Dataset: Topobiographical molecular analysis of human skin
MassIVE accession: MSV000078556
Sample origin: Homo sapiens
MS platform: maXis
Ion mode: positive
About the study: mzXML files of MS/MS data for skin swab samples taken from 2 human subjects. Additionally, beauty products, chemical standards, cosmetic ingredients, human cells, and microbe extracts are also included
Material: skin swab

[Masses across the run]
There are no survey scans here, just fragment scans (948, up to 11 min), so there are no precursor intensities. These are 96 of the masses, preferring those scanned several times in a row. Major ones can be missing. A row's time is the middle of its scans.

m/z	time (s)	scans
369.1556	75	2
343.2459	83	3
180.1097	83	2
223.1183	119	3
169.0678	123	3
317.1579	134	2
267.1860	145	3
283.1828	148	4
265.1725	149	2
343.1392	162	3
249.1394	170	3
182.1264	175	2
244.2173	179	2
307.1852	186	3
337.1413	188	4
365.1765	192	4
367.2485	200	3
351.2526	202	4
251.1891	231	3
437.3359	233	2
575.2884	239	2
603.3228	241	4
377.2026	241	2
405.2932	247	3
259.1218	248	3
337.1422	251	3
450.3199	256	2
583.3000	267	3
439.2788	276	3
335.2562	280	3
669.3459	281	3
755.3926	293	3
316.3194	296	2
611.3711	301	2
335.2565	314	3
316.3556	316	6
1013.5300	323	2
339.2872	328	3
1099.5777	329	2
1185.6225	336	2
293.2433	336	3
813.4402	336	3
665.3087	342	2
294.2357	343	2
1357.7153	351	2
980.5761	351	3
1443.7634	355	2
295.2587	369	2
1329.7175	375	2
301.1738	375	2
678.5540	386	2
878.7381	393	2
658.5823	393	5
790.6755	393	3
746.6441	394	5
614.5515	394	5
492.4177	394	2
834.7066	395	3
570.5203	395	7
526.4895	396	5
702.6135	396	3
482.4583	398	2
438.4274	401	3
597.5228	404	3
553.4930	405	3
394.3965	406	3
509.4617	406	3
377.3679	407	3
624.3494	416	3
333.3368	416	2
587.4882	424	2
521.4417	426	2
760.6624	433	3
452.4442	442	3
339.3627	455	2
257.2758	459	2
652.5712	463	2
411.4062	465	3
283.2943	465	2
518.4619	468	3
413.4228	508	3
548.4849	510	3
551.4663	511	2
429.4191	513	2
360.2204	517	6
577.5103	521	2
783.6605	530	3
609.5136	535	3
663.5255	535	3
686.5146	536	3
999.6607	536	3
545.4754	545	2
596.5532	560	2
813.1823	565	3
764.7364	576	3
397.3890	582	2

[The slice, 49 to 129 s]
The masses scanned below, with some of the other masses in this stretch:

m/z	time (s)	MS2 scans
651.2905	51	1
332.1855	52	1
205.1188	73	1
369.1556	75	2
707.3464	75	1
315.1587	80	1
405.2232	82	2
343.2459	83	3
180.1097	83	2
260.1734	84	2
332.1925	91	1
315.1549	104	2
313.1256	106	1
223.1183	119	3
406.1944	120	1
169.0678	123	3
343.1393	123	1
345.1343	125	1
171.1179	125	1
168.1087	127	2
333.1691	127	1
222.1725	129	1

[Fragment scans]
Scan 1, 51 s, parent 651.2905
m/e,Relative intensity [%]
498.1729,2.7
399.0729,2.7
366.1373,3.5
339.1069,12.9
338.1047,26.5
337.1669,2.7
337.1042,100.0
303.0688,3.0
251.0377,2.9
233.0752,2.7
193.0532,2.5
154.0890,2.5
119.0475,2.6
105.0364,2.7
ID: Best ion formula, uncertain: C38H44NaO8+. Another ion of the same compound would help confirm this.

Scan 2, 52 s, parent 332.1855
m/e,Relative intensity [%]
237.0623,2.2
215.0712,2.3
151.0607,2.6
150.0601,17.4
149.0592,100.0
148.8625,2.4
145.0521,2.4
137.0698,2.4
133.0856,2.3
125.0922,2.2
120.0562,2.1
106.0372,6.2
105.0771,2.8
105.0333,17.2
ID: Best ion formula, uncertain: C19H26NO4+. This scan alone may not settle the call.
Fragment ions:
- 149.0592 C9H9O2+
- 105.0333 C7H5O+

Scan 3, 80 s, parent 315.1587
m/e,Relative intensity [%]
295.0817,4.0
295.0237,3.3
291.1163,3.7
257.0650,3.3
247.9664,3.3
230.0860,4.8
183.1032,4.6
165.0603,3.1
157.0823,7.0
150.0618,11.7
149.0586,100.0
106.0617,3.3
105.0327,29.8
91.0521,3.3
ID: Best ion formula, uncertain: C19H23O4+. Another ion of the same compound would help confirm this.
Fragment ions:
- 149.0586 C9H9O2+
- 105.0327 C7H5O+

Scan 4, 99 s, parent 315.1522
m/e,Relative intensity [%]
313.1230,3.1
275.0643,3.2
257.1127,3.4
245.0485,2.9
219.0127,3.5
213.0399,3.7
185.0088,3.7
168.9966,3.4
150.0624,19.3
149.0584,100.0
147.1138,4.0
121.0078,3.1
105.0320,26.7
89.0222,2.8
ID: Best ion formula, uncertain: C17H24NaO4+.
Chance of each structure for C17H24O4 [M+Na]+:
- 0.19 2-octanoyloxyethyl benzoate, CCCCCCCC(=O)OCCOC(=O)c1ccccc1
- 0.05 2-(2-ethylhexanoyloxy)ethyl benzoate, CCCCC(CC)C(=O)OCCOC(=O)c1ccccc1
- 0.76 something else
Fragment ions:
- 149.0584 C9H9O2+

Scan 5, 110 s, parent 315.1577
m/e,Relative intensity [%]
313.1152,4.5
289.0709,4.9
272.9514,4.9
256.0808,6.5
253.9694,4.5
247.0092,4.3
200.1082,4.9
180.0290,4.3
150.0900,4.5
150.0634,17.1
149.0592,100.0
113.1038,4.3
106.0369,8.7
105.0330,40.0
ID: Best ion formula, uncertain: C19H23O4+. Another ion of the same compound would help confirm this.
Fragment ions:
- 149.0592 C9H9O2+
- 105.0330 C7H5O+

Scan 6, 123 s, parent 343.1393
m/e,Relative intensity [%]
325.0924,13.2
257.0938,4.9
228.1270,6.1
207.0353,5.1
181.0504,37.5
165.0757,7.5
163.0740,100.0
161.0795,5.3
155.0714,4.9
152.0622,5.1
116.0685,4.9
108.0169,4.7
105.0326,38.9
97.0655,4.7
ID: Best ion formula, uncertain: C16H23O8+. Another ion of the same compound would help confirm this.
Fragment ions:
- 181.0504 C9H9O4+
- 163.0740 C10H11O2+
- 161.0795 C7H13O4+
- 105.0326 C7H5O+
- 97.0655 C6H9O+

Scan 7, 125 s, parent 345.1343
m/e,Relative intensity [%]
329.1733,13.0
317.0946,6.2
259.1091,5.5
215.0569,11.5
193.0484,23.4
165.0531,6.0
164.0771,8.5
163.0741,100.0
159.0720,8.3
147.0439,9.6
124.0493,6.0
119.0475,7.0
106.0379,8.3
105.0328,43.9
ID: Best ion formula, uncertain: C19H21O6+.
Fragment ions:
- 193.0484 C10H9O4+
- 165.0531 C9H9O3+
- 163.0741 C10H11O2+
- 147.0439 C9H7O2+
- 119.0475 C8H7O+
- 105.0328 C7H5O+

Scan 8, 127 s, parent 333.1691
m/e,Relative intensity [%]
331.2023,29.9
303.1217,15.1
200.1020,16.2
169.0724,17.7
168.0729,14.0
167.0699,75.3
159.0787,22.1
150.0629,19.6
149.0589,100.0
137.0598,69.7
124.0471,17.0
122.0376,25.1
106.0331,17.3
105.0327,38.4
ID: Best ion formula, uncertain: C19H25O5+.
Fragment ions:
- 303.1217 C17H19O5+ loss of C2H6
- 167.0699 C9H11O3+
- 159.0787 C11H11O+
- 149.0589 C9H9O2+
- 137.0598 C8H9O2+
- 105.0327 C7H5O+

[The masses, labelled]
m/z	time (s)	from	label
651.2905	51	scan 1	tentatively C38H44NaO8+
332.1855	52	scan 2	tentatively C19H26NO4+
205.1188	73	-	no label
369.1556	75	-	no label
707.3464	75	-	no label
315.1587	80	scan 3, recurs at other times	tentatively C19H23O4+ (perhaps background, or a peak's tail)
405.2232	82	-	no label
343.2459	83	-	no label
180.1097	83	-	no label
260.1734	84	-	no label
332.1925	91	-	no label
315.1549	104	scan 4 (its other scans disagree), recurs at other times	tentatively C17H24NaO4+ (perhaps background, or a peak's tail)
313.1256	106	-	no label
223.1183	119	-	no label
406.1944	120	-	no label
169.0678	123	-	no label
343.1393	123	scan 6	tentatively C16H23O8+
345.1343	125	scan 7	tentatively C19H21O6+
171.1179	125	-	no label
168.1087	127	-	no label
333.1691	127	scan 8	tentatively C19H25O5+
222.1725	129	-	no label